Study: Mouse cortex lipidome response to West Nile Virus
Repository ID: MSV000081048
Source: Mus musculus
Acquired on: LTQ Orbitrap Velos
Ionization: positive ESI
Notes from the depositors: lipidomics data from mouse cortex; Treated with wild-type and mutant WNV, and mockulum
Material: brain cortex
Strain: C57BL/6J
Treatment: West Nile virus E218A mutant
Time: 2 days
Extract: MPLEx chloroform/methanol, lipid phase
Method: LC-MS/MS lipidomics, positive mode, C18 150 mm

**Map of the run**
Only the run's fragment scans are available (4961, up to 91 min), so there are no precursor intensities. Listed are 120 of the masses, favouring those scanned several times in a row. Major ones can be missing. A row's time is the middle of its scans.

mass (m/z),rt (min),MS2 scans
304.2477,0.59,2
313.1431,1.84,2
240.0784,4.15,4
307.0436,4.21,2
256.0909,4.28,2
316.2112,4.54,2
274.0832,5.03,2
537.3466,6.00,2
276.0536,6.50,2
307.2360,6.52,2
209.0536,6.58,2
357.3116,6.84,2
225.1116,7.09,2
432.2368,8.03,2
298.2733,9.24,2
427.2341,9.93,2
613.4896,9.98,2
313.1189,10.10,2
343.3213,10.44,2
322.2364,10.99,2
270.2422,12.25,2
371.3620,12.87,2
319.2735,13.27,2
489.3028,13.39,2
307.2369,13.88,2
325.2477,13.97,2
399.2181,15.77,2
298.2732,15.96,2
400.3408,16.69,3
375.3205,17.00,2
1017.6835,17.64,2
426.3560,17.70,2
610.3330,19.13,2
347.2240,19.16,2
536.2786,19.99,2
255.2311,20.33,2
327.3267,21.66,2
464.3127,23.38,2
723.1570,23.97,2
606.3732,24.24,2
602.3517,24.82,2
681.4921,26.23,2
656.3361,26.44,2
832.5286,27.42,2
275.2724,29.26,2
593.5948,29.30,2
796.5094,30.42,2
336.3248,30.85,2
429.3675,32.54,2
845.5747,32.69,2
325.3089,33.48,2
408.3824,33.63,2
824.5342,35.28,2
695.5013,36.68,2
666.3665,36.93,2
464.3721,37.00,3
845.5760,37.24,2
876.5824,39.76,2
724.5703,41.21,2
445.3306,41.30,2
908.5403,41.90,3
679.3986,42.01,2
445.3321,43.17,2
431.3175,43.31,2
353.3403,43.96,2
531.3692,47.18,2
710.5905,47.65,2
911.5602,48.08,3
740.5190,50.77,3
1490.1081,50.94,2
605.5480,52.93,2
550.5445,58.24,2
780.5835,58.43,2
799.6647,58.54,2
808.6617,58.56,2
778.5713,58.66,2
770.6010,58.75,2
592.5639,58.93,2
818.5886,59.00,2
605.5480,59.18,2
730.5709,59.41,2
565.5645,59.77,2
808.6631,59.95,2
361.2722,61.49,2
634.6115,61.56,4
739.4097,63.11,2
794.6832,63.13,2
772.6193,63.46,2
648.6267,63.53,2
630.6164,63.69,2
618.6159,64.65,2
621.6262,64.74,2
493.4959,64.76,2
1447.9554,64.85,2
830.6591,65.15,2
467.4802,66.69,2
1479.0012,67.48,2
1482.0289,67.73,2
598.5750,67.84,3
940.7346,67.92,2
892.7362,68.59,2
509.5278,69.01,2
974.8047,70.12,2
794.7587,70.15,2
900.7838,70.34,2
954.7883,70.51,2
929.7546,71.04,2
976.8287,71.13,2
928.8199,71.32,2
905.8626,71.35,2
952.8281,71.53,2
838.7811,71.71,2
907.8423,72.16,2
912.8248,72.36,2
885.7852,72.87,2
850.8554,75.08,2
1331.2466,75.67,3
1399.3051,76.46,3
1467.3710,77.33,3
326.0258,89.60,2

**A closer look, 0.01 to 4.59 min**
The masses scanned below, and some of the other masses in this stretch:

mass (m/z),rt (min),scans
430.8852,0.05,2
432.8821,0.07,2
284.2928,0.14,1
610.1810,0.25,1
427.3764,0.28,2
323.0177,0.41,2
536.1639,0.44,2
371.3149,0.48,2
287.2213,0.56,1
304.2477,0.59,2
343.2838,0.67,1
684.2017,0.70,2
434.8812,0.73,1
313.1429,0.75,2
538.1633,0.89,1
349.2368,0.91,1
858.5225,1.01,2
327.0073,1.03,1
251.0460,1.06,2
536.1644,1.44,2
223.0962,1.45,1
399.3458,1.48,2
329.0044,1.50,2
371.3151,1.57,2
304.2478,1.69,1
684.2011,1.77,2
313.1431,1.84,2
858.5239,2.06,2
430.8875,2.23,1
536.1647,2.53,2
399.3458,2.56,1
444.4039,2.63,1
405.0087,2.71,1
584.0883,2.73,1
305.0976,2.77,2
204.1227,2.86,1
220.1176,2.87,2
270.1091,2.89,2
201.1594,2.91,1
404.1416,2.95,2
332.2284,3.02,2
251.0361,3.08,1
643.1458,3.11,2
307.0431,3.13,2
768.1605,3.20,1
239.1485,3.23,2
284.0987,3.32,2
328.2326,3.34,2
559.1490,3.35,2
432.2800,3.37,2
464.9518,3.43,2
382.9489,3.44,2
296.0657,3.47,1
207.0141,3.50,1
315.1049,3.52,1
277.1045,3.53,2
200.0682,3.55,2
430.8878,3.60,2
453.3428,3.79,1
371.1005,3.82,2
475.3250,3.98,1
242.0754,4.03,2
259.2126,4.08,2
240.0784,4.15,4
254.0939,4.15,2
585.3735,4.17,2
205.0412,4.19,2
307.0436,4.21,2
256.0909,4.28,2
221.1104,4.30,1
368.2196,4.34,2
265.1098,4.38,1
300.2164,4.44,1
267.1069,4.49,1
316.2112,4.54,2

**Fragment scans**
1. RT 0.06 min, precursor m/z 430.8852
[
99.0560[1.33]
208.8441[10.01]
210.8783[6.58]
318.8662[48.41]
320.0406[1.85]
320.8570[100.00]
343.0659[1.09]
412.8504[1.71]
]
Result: Likely inorganic or metal-containing ion. A better scan would help confirm this.

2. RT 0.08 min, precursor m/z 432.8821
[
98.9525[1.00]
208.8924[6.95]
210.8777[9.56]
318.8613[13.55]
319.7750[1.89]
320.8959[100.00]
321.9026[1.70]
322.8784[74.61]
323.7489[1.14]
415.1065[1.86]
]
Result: Likely inorganic or metal-containing ion. A better scan would help confirm this.

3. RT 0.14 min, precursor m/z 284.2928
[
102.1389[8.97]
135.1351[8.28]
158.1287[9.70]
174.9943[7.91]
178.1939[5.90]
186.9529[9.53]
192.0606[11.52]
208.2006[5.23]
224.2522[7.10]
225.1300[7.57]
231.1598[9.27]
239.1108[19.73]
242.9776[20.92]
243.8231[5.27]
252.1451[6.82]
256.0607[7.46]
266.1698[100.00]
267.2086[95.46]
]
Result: Best ion formula, uncertain: C18H38NO+. A better scan would help confirm this. Some main peaks are unassigned, so the spectrum may be mixed.

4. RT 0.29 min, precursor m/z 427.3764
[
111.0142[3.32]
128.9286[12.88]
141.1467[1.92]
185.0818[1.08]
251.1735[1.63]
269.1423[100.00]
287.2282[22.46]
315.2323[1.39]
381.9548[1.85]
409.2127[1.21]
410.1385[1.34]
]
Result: Ion formula C26H51O4+; adduct and structure open. A better scan would help confirm this. Some main peaks are unassigned, so the spectrum may be mixed.

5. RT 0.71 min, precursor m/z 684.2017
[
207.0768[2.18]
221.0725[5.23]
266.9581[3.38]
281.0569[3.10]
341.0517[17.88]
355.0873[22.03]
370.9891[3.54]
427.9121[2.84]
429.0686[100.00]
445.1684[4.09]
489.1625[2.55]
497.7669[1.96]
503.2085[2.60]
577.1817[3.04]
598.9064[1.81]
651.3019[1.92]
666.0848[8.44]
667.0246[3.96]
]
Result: Likely siloxane background ion. A better scan would help confirm this.

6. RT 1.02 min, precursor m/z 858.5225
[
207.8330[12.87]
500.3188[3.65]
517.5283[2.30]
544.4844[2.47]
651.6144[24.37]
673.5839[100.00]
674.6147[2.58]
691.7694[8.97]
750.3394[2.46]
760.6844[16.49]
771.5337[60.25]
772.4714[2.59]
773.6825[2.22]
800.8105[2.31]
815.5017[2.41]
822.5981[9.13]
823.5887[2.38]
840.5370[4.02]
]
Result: Ion formula C46H78NNaO10P+; adduct and structure open. A better scan would help confirm this.

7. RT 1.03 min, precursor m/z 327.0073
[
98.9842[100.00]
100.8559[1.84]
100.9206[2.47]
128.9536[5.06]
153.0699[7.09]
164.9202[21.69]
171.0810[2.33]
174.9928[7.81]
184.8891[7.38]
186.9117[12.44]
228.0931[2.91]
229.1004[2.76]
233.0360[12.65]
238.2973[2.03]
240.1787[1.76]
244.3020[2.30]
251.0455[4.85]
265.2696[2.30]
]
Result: Best ion formula, uncertain: C9H19Cl3O4P+.
Chance of each structure for C9H18Cl3O4P [M+H]+:
Tris(1-chloro-2-propyl)phosphate, CC(CCl)OP(=O)(OC(C)CCl)OC(C)CCl, p=0.20
not listed, p=0.80

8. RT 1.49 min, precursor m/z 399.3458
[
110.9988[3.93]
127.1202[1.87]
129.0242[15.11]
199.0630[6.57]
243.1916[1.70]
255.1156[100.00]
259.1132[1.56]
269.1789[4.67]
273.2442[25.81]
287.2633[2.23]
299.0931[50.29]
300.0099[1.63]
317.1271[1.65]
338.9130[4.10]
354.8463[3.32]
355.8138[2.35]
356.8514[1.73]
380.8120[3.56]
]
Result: Ion formula C24H47O4+; adduct and structure open. A better scan would help confirm this. Some main peaks are unassigned, so the spectrum may be mixed.

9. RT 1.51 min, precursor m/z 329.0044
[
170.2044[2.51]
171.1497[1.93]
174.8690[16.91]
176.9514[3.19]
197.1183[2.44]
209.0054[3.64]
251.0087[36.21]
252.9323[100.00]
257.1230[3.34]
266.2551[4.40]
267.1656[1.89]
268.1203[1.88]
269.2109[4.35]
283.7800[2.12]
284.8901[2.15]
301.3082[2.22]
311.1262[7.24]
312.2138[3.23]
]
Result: Likely inorganic or metal-containing ion. A better scan would help confirm this.

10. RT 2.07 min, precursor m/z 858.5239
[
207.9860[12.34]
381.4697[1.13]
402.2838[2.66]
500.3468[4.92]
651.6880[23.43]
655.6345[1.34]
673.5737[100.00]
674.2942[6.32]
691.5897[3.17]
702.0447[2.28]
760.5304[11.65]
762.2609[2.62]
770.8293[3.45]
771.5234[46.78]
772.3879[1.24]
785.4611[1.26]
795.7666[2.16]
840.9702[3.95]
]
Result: Ion formula C46H78NNaO10P+; adduct and structure open. A better scan would help confirm this.

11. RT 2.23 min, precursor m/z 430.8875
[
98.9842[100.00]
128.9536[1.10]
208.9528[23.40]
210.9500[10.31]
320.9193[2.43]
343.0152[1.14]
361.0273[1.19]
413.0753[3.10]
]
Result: Likely inorganic or metal-containing ion.

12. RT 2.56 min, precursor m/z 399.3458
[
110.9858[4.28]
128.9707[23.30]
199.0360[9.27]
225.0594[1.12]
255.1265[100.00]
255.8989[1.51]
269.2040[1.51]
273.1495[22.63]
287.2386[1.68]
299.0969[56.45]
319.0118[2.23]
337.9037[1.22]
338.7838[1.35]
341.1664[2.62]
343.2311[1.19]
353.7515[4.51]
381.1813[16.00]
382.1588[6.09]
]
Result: Ion formula C24H47O4+; adduct and structure open. A better scan would help confirm this. Some main peaks are unassigned, so the spectrum may be mixed.

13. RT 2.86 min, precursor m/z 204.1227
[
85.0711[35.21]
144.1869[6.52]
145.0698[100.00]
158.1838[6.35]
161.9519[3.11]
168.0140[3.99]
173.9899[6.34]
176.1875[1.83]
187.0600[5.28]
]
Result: Best ion formula, uncertain: C9H18NO4+. A better scan would help confirm this. Some main peaks are unassigned, so the spectrum may be mixed.

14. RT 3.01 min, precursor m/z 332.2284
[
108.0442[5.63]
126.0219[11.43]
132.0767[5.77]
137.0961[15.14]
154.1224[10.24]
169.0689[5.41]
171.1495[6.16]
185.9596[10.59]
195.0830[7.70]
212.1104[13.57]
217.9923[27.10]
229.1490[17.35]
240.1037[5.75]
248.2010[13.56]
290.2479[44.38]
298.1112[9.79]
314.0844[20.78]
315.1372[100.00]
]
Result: Fragments with one fitting formula: 171.1495 C9H19N2O+.

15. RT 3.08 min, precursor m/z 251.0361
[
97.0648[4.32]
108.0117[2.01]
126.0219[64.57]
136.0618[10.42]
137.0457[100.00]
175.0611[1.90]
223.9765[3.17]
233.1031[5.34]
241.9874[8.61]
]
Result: Possibly a dimer of the ion at 126.0219. Fragments with one fitting formula: 137.0457 C5H5N4O+, 136.0618 C5H6N5+.

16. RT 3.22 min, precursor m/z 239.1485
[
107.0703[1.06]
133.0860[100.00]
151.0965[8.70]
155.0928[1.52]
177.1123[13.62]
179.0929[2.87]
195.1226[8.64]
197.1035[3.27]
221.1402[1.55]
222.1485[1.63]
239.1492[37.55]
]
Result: Likely pentaethylene glycol, OCCOCCOCCOCCOCCO (C10H22O6, [M+H]+). Likely class: Organooxygen compounds.
Assigned peaks:
m/z 133.0860 C6H13O3+
m/z 151.0965 C6H15O4+ (C4H8O2 lost)
m/z 177.1123 C8H17O4+ (C2H6O2 lost)
m/z 195.1226 C8H19O5+ (C2H4O lost)
m/z 239.1492 precursor
Chance of each structure for C10H22O6 [M+H]+:
pentaethylene glycol, OCCOCCOCCOCCOCCO, p=0.72
not listed, p=0.28

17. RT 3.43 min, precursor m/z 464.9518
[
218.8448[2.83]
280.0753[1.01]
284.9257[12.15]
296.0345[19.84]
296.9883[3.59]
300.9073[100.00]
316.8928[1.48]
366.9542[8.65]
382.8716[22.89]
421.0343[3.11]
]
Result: Likely inorganic or metal-containing ion.

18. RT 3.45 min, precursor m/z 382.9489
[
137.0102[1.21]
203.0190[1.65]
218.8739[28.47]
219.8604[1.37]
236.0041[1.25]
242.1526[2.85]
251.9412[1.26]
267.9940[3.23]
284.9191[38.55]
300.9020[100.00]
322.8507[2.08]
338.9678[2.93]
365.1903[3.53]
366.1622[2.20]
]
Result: Likely inorganic or metal-containing ion.

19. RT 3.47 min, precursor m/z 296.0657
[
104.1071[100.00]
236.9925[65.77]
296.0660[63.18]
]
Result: Likely Glycero-3-phosphocholine, C[N+](C)(C)CCOP(=O)([O-])OCC(O)CO (C8H20NO6P, [M+K]+). Likely class: Glycerophospholipids. A better scan would help confirm this.
Assigned peaks:
m/z 104.1071 C5H14NO+ choline
m/z 236.9925 C5H11KO6P+ (C3H9N lost)
m/z 296.0660 precursor
Chance of each structure for C8H20NO6P [M+K]+:
Glycero-3-phosphocholine, C[N+](C)(C)CCOP(=O)([O-])OCC(O)CO, p=0.86
not listed, p=0.14

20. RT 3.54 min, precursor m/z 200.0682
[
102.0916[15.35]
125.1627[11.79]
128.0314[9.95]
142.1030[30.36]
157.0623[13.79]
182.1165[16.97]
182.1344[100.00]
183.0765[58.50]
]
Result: Losses from the precursor: HNCO to 157.0623, H3PO4 to 102.0916. Fragments with one fitting formula: 102.0916 C5H12NO+.

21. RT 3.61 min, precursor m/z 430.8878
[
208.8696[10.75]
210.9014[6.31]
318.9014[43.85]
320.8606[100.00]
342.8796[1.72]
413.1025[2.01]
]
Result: Likely inorganic or metal-containing ion. A better scan would help confirm this.

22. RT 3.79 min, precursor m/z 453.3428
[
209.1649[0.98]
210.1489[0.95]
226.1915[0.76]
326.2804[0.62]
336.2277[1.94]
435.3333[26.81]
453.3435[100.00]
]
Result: Tentatively O=C1CCCCC(=O)NCCCCCCNC(=O)CCCCC(=O)NCCCCCCN1 (C24H44N4O4, [M+H]+). Likely class: Lactams.
Assigned peaks:
m/z 336.2277 C18H30N3O3+
m/z 435.3333 C24H43N4O3+ (H2O lost)
m/z 453.3435 precursor
Chance of each structure for C24H44N4O4 [M+H]+:
O=C1CCCCC(=O)NCCCCCCNC(=O)CCCCC(=O)NCCCCCCN1, p=0.63
O=C1CCCCCNC(=O)CCCCCNC(=O)CCCCCNC(=O)CCCCCN1, p=0.08
not listed, p=0.29

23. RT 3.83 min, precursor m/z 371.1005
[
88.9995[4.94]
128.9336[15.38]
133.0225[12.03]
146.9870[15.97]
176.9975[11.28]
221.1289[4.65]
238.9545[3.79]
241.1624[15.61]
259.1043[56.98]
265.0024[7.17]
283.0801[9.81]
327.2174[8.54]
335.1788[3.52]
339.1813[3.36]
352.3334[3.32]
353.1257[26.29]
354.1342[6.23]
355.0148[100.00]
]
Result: Likely siloxane background ion. A better scan would help confirm this.

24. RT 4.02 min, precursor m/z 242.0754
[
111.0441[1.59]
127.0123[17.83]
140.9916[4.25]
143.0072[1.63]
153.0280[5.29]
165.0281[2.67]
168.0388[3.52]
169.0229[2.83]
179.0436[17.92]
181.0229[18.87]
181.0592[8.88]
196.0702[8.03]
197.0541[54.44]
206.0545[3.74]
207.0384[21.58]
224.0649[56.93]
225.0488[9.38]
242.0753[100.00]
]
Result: Losses from the precursor: NH3 to 225.0488, H2O to 224.0649, H2O + NH3 to 207.0384, CH3NO to 197.0541.

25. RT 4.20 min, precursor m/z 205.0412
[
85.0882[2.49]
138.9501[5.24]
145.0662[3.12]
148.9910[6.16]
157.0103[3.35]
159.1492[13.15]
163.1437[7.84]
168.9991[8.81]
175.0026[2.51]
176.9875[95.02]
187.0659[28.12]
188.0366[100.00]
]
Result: Ion formula C12H10ClO+; adduct and structure open. A better scan would help confirm this. Some main peaks are unassigned, so the spectrum may be mixed.

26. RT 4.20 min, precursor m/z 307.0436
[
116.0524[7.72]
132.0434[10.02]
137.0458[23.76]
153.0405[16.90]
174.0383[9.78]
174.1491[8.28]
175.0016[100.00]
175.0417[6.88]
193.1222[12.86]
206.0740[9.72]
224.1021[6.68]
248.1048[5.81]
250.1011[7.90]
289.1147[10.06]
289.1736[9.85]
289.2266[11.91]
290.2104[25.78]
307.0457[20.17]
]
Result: Losses from the precursor: C5H8O4 to 175.0016. Fragments with one fitting formula: 137.0458 C5H5N4O+.

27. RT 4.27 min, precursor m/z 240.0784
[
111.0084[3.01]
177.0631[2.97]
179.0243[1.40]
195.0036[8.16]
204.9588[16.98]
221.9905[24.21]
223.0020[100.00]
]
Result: Ion formula C12H15ClNO2+; adduct and structure open. A better scan would help confirm this. Some main peaks are unassigned, so the spectrum may be mixed.

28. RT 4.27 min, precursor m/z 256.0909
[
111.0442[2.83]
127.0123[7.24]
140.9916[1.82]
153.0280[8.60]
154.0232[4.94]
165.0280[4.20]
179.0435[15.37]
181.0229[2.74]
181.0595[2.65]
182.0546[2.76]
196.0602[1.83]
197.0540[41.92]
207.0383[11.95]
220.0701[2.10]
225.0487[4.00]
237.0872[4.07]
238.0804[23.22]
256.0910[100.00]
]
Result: Losses from the precursor: H2O to 238.0804, C3H9NO2 to 165.0280. Fragments with one fitting formula: 111.0442 C6H7O2+.

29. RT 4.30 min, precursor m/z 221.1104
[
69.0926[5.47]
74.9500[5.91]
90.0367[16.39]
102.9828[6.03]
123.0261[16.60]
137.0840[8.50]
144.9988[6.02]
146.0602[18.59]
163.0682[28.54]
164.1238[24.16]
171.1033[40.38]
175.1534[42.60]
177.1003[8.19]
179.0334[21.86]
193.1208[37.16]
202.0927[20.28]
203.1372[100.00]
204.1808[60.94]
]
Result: Best ion formula, uncertain: C12H17N2S+. Some main peaks are unassigned, so the spectrum may be mixed.

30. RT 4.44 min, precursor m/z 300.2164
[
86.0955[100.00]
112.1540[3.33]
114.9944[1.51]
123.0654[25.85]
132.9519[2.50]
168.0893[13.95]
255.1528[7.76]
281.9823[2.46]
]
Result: Best ion formula, uncertain: C16H30NO4+. A better scan would help confirm this.
Assigned peaks:
m/z 86.0955 C5H12N+
m/z 123.0654 C4H11O4+

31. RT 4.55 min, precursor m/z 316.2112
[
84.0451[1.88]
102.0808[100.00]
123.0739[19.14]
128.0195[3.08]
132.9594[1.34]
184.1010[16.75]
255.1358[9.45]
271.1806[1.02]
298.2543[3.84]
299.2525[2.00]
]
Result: Best ion formula, uncertain: C16H30NO5+. A better scan would help confirm this. Some main peaks are unassigned, so the spectrum may be mixed.

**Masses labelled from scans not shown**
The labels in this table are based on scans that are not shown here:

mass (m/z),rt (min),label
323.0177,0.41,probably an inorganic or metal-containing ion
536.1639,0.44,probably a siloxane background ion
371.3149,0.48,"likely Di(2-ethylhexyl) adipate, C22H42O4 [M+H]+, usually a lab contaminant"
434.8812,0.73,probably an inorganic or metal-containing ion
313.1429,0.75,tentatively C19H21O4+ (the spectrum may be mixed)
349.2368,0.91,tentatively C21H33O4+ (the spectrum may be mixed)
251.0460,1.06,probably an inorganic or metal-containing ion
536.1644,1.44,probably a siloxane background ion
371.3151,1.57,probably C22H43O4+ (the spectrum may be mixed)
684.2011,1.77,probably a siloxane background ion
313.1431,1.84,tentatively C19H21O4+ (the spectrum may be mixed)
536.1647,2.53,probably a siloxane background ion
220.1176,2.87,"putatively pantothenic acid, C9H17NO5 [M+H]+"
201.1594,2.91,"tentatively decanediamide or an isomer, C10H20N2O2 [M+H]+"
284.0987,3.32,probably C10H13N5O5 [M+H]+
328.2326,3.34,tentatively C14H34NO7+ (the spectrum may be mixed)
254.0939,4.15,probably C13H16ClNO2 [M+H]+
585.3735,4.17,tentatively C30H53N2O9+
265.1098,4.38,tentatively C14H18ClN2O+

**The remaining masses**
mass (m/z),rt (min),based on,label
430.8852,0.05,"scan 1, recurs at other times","probably an inorganic or metal-containing ion (perhaps background, or a peak's tail)"
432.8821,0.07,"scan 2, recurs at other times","probably an inorganic or metal-containing ion (perhaps background, or a peak's tail)"
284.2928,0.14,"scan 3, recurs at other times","tentatively C18H38NO+ (the spectrum may be mixed) (perhaps background, or a peak's tail)"
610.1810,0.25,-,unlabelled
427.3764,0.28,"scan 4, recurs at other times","probably C26H51O4+ (the spectrum may be mixed) (perhaps background, or a peak's tail)"
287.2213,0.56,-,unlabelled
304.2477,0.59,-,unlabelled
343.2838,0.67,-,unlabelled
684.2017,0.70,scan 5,probably a siloxane background ion
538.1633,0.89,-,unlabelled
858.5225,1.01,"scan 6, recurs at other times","probably C46H78NNaO10P+ (perhaps background, or a peak's tail)"
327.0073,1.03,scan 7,tentatively C9H19Cl3O4P+
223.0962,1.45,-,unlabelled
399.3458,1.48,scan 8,probably C24H47O4+ (the spectrum may be mixed)
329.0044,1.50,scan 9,probably an inorganic or metal-containing ion
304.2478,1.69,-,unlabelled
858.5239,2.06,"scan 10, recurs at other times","probably C46H78NNaO10P+ (perhaps background, or a peak's tail)"
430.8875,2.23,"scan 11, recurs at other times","probably an inorganic or metal-containing ion (perhaps background, or a peak's tail)"
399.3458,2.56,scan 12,probably C24H47O4+ (the spectrum may be mixed)
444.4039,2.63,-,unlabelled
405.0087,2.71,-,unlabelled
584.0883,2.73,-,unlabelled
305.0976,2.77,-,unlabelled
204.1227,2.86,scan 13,tentatively C9H18NO4+ (the spectrum may be mixed)
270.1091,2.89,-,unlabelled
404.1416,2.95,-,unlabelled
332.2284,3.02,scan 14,unlabelled
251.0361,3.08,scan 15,unlabelled
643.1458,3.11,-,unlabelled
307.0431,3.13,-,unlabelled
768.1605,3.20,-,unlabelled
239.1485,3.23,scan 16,"likely pentaethylene glycol, C10H22O6 [M+H]+, usually a lab contaminant"
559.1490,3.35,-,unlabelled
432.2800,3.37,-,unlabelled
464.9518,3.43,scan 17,probably an inorganic or metal-containing ion
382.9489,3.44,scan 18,probably an inorganic or metal-containing ion
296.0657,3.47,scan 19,"likely Glycero-3-phosphocholine, C8H20NO6P [M+K]+"
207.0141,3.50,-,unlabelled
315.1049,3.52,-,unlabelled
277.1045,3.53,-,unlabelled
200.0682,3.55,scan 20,unlabelled
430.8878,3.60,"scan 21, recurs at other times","probably an inorganic or metal-containing ion (perhaps background, or a peak's tail)"
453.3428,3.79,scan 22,"tentatively O=C1CCCCC(=O)NCCCCCCNC(=O)CCCCC(=O)NCCCCCCN1, C24H44N4O4 [M+H]+, usually a lab contaminant"
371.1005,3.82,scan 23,probably a siloxane background ion
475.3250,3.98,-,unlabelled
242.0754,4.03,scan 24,unlabelled
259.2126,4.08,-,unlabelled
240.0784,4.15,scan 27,probably C12H15ClNO2+ (the spectrum may be mixed)
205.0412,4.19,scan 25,probably C12H10ClO+ (the spectrum may be mixed)
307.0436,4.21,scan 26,unlabelled
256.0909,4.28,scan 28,unlabelled
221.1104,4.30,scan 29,tentatively C12H17N2S+ (the spectrum may be mixed)
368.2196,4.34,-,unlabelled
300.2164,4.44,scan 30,tentatively C16H30NO4+
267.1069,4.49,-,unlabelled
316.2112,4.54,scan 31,tentatively C16H30NO5+ (the spectrum may be mixed)